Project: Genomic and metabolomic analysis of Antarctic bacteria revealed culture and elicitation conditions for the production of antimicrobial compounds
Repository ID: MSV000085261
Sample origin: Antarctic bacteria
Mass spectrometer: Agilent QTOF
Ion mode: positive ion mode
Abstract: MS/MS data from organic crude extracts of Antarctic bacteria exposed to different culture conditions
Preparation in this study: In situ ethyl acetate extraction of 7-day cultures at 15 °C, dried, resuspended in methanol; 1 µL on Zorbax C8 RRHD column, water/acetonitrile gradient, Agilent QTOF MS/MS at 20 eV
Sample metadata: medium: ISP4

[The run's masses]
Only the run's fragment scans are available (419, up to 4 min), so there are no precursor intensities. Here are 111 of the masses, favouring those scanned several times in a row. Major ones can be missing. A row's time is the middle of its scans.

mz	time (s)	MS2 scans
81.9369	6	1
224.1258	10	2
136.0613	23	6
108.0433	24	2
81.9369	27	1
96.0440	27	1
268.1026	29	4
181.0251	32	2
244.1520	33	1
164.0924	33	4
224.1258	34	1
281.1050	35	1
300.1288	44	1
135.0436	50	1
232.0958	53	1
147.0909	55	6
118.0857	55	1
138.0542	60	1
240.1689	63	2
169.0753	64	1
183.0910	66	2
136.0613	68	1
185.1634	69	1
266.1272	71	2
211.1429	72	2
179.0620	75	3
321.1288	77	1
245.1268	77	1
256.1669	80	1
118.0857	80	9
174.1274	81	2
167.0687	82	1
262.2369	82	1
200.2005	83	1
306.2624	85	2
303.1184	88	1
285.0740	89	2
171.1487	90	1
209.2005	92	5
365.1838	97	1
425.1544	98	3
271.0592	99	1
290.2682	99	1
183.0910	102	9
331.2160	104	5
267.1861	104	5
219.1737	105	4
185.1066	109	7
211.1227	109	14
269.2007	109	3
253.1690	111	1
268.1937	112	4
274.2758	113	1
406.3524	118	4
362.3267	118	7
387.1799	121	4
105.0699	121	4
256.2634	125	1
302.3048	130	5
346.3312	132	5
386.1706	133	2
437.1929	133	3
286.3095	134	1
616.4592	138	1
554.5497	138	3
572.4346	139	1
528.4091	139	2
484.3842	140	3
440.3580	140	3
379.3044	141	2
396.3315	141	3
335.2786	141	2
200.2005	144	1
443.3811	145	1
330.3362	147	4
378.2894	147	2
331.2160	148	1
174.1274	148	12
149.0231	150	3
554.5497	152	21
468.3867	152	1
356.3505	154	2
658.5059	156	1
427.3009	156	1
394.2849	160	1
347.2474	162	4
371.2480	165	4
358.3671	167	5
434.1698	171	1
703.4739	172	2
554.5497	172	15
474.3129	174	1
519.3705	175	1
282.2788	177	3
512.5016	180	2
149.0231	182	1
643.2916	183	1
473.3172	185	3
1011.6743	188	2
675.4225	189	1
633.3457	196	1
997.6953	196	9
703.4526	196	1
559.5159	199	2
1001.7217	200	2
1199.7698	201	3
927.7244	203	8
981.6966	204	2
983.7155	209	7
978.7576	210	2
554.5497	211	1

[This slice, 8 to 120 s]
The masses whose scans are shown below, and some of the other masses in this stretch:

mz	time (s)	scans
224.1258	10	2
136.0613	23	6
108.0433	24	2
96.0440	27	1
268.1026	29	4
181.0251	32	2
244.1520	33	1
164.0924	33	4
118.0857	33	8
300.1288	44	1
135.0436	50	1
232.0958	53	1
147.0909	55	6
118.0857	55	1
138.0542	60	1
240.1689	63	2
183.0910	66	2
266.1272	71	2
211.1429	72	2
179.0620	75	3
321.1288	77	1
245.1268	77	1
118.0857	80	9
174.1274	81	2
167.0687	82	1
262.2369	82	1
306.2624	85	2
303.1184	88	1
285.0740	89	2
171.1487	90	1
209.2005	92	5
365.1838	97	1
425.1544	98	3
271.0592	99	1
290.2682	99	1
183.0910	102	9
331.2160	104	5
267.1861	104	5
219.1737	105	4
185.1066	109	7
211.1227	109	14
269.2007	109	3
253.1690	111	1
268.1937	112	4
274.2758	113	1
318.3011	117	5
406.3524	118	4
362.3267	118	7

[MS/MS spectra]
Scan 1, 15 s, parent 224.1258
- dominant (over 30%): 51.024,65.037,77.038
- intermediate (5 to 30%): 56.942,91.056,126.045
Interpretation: Ion formula probably C12H18NO3+. A better scan would help confirm this. Confidence 0.87.
Peak assignments:
- m/z 77.038 C6H5+
- m/z 65.037 C5H5+
- m/z 51.024 C4H3+

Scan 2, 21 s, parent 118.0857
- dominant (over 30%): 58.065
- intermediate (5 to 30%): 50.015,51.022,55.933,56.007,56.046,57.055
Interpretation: Ion formula probably C5H12NO2+. Confidence 0.56.
Peak assignments:
- m/z 58.065 C3H8N+
- m/z 51.022 C4H3+

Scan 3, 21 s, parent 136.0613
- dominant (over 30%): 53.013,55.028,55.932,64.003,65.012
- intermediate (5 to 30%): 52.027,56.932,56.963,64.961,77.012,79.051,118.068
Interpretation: The ion is C5H6N5+. A better scan would help confirm this. Some main peaks are unassigned, so the spectrum may be mixed.

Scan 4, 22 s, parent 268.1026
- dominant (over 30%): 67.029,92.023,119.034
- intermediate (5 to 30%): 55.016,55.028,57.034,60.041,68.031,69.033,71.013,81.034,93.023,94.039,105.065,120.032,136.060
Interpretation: Likely Adenosine, Nc1ncnc2c1ncn2C1OC(CO)C(O)C1O (C10H13N5O4, [M+H]+). Confidence 0.77. Likely class: Purine nucleosides.
Peak assignments:
- m/z 105.065 C3H9N2O2+
- m/z 94.039 C4H4N3+
- m/z 92.023 C4H2N3+
- m/z 81.034 C5H5O+
- m/z 71.013 C3H3O2+
- m/z 67.029 C3H3N2+
- m/z 57.034 C3H5O+
- m/z 55.028 C2H3N2+
Possible structures for C10H13N5O4 [M+H]+ (probability):
- Adenosine, Nc1ncnc2c1ncn2C1OC(CO)C(O)C1O: 0.77
- none of these: 0.23

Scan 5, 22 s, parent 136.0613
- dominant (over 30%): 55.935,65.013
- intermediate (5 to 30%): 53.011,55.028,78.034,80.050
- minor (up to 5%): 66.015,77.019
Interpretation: The ion is C5H6N5+. A better scan would help confirm this. Some main peaks are unassigned, so the spectrum may be mixed.

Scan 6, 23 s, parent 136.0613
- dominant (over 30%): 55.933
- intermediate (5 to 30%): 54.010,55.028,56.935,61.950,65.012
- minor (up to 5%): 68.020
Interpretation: Ion formula probably C5H6N5+. Some main peaks are unassigned, so the spectrum may be mixed.

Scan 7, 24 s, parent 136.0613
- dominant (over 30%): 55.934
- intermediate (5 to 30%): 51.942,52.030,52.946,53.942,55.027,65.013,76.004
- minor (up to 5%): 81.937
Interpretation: Ion formula probably C5H6N5+. Some main peaks are unassigned, so the spectrum may be mixed.

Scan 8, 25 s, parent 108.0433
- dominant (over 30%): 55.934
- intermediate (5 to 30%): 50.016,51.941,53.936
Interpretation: Ion formula probably C6H6NO+. A better scan would help confirm this. Some main peaks are unassigned, so the spectrum may be mixed.

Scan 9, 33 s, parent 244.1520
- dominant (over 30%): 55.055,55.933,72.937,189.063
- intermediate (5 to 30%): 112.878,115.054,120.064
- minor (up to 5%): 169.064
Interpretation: The ion is C12H22NO4+. A better scan would help confirm this. Some main peaks are unassigned, so the spectrum may be mixed.

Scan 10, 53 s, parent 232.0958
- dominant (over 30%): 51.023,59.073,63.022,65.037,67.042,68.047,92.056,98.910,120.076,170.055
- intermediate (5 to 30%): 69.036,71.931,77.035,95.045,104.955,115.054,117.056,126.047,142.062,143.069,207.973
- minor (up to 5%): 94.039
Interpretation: Ion formula probably C13H14NO3+.

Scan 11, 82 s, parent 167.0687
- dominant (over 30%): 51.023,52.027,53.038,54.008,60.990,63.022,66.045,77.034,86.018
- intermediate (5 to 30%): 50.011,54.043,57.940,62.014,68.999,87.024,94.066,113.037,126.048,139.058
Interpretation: Ion formula probably C9H11O3+. A better scan would help confirm this.

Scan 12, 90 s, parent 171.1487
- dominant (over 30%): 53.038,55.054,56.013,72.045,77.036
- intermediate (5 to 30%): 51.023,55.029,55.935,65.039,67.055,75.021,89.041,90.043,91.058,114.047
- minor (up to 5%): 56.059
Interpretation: Ion C9H19N2O+, likely [M+H]+ of C9H18N2O; structure open. Confidence 0.93.
Peak assignments:
- m/z 72.045 C3H6NO+
- m/z 67.055 C5H7+
- m/z 65.039 C5H5+
- m/z 56.013 C2H2NO+
- m/z 55.054 C4H7+
- m/z 55.029 C2H3N2+
- m/z 53.038 C4H5+
- m/z 51.023 C4H3+

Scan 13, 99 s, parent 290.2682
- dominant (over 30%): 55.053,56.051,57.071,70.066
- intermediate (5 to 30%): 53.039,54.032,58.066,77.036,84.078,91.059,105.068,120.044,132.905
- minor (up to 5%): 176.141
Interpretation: Tentatively 2-[decyl-[2-(2-hydroxyethoxy)ethyl]amino]ethanol, CCCCCCCCCCN(CCO)CCOCCO or a related isomer (C16H35NO3, [M+H]+). Confidence 0.50.
Peak assignments:
- m/z 105.068 C8H9+
- m/z 70.066 C4H8N+
- m/z 58.066 C3H8N+
- m/z 57.071 C4H9+
- m/z 56.051 C3H6N+
- m/z 55.053 C4H7+
- m/z 54.032 C3H4N+
- m/z 53.039 C4H5+
Possible structures for C16H35NO3 [M+H]+ (probability):
- 2-[decyl-[2-(2-hydroxyethoxy)ethyl]amino]ethanol, CCCCCCCCCCN(CCO)CCOCCO: 0.43
- 2-[2-decoxyethyl(2-hydroxyethyl)amino]ethanol, CCCCCCCCCCOCCN(CCO)CCO: 0.30
- none of these: 0.27

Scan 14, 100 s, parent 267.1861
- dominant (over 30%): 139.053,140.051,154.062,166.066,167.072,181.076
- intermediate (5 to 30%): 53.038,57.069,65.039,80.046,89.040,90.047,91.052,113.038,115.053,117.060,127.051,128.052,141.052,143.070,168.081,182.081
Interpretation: Probably not a sample metabolite as such: calcium adduct ion, CaC14H29NO+. Confidence 0.55.

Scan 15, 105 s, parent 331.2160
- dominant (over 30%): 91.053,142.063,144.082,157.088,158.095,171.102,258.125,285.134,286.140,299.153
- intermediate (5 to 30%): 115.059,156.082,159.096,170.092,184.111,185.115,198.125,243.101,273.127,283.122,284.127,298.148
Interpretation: [M]+ of C23H27N2; best candidate, uncertain: CN1C(=CC2=[N+](C)c3ccccc3C2(C)C)C(C)(C)c2ccccc21. Confidence 0.58.
Peak assignments:
- m/z 258.125 C19H16N+
- m/z 198.125 C14H16N+
- m/z 184.111 C13H14N+
- m/z 158.095 C11H12N+
- m/z 156.082 C11H10N+
- m/z 144.082 C10H10N+
- m/z 142.063 C10H8N+
- m/z 91.053 C7H7+
Possible structures for C23H27N2 [M]+ (probability):
- CN1C(=CC2=[N+](C)c3ccccc3C2(C)C)C(C)(C)c2ccccc21: 0.58
- none of these: 0.42

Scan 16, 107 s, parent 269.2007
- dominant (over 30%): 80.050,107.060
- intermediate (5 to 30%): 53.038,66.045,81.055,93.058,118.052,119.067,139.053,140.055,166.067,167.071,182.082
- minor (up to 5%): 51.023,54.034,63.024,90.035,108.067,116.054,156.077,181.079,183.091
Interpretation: Likely 6PPD, CC(C)CC(C)Nc1ccc(Nc2ccccc2)cc1 (C18H24N2, [M+H]+). Confidence 0.88. Likely class: Organonitrogen compounds.
Peak assignments:
- m/z 183.091 C12H11N2+
- m/z 139.053 C11H7+
- m/z 107.060 C6H7N2+
- m/z 90.035 C6H4N+
- m/z 80.050 C5H6N+
- m/z 63.024 C5H3+
- m/z 54.034 C3H4N+
- m/z 53.038 C4H5+
Possible structures for C18H24N2 [M+H]+ (probability):
- 6PPD, CC(C)CC(C)Nc1ccc(Nc2ccccc2)cc1: 0.88
- 4-N-hexan-2-yl-1-N-phenylbenzene-1,4-diamine, CCCCC(C)Nc1ccc(Nc2ccccc2)cc1: 0.04
- none of these: 0.08

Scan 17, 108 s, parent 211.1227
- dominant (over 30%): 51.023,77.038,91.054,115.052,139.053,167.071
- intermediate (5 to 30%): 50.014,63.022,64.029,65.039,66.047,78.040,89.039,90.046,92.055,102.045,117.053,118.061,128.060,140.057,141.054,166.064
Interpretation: Ion C14H15N2+, likely [M+H]+ of C14H14N2; structure open. Confidence 0.88.
Peak assignments:
- m/z 166.064 C12H8N+
- m/z 139.053 C11H7+
- m/z 115.052 C9H7+
- m/z 91.054 C7H7+
- m/z 89.039 C7H5+
- m/z 77.038 C6H5+
- m/z 65.039 C5H5+
- m/z 63.022 C5H3+
- m/z 51.023 C4H3+
Possible structures for C14H14N2 [M+H]+ (probability):
- N,N-diphenylaziridin-1-amine, c1ccc(N(c2ccccc2)N2CC2)cc1: 0.07
- 2-ethenyl-1,1-diphenylhydrazine, C=CNN(c1ccccc1)c1ccccc1: 0.05
- none of these: 0.88

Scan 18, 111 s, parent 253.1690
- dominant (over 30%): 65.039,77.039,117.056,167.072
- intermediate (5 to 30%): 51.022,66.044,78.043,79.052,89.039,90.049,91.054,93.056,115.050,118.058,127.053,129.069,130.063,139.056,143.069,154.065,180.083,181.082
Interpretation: The ion is C17H21N2+. Confidence 0.96.
Peak assignments:
- m/z 154.065 C11H8N+
- m/z 129.069 C10H9+
- m/z 127.053 C10H7+
- m/z 91.054 C7H7+
- m/z 89.039 C7H5+
- m/z 79.052 C6H7+
- m/z 77.039 C6H5+
- m/z 65.039 C5H5+
- m/z 51.022 C4H3+

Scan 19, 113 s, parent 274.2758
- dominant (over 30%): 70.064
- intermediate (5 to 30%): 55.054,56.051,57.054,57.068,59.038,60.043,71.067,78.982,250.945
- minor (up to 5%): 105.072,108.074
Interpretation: Ion C16H36NO2+, likely [M+H]+ of C16H35NO2; structure open. A better scan would help confirm this. Confidence 0.78.
Peak assignments:
- m/z 70.064 C4H8N+
- m/z 60.043 C2H6NO+
- m/z 55.054 C4H7+
Possible structures (probability):
- Lauryldiethanolamine, CCCCCCCCCCCCN(CCO)CCO as [M+H]+: 0.26
- Ethyl myristate, CCCCCCCCCCCCCC(=O)OCC as [M+NH4]+: 0.05
- none of these: 0.69

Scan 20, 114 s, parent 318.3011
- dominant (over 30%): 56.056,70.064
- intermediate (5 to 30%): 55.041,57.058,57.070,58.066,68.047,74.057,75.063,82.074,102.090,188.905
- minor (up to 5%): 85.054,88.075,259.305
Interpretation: Ion formula probably C18H40NO3+. Confidence 0.60.
Peak assignments:
- m/z 102.090 C5H12NO+
- m/z 88.075 C4H10NO+
- m/z 70.064 C4H8N+
- m/z 58.066 C3H8N+
- m/z 57.070 C4H9+

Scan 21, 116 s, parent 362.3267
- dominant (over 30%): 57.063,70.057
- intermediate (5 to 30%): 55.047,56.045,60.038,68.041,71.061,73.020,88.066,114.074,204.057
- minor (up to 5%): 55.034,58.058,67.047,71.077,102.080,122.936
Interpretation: The ion is C20H44NO4+. A better scan would help confirm this. Some main peaks are unassigned, so the spectrum may be mixed.

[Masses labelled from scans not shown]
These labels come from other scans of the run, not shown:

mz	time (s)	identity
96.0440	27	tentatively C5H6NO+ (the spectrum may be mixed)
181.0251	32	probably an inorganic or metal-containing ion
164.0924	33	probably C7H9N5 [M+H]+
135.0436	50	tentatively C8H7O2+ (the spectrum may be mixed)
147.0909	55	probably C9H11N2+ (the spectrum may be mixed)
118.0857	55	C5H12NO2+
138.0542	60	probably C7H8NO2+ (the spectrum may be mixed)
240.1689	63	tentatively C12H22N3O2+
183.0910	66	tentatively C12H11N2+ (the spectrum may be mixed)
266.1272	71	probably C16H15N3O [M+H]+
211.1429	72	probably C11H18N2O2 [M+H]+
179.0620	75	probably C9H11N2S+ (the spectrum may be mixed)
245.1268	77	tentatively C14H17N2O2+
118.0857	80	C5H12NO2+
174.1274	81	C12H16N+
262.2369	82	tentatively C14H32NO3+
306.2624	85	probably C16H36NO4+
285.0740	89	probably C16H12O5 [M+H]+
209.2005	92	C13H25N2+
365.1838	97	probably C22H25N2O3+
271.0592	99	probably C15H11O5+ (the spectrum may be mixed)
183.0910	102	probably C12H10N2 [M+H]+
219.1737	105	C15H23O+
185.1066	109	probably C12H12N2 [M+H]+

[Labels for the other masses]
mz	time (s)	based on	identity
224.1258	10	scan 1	tentatively C12H18NO3+
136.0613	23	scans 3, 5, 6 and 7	probably C5H6N5+ (the spectrum may be mixed)
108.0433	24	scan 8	tentatively C6H6NO+ (the spectrum may be mixed)
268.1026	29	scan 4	likely Adenosine, C10H13N5O4 [M+H]+
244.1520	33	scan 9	probably C12H22NO4+ (the spectrum may be mixed)
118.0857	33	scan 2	tentatively C5H12NO2+
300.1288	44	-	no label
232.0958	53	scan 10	tentatively C13H14NO3+
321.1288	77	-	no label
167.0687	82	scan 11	tentatively C9H11O3+
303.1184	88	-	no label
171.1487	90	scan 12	probably C9H18N2O [M+H]+
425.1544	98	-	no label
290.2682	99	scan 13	tentatively 2-[decyl-[2-(2-hydroxyethoxy)ethyl]amino]ethanol or an isomer, C16H35NO3 [M+H]+, usually a lab contaminant
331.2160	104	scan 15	tentatively CN1C(=CC2=[N+](C)c3ccccc3C2(C)C)C(C)(C)c2ccccc21, C23H27N2 [M]+, usually a lab contaminant
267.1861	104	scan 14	probably a calcium adduct ion
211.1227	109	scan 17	probably C14H14N2 [M+H]+
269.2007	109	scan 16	likely 6PPD, C18H24N2 [M+H]+, usually a lab contaminant
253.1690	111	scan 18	C17H21N2+
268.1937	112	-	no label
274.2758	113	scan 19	probably C16H35NO2 [M+H]+
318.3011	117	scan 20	tentatively C18H40NO3+
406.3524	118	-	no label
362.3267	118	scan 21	probably C20H44NO4+ (the spectrum may be mixed)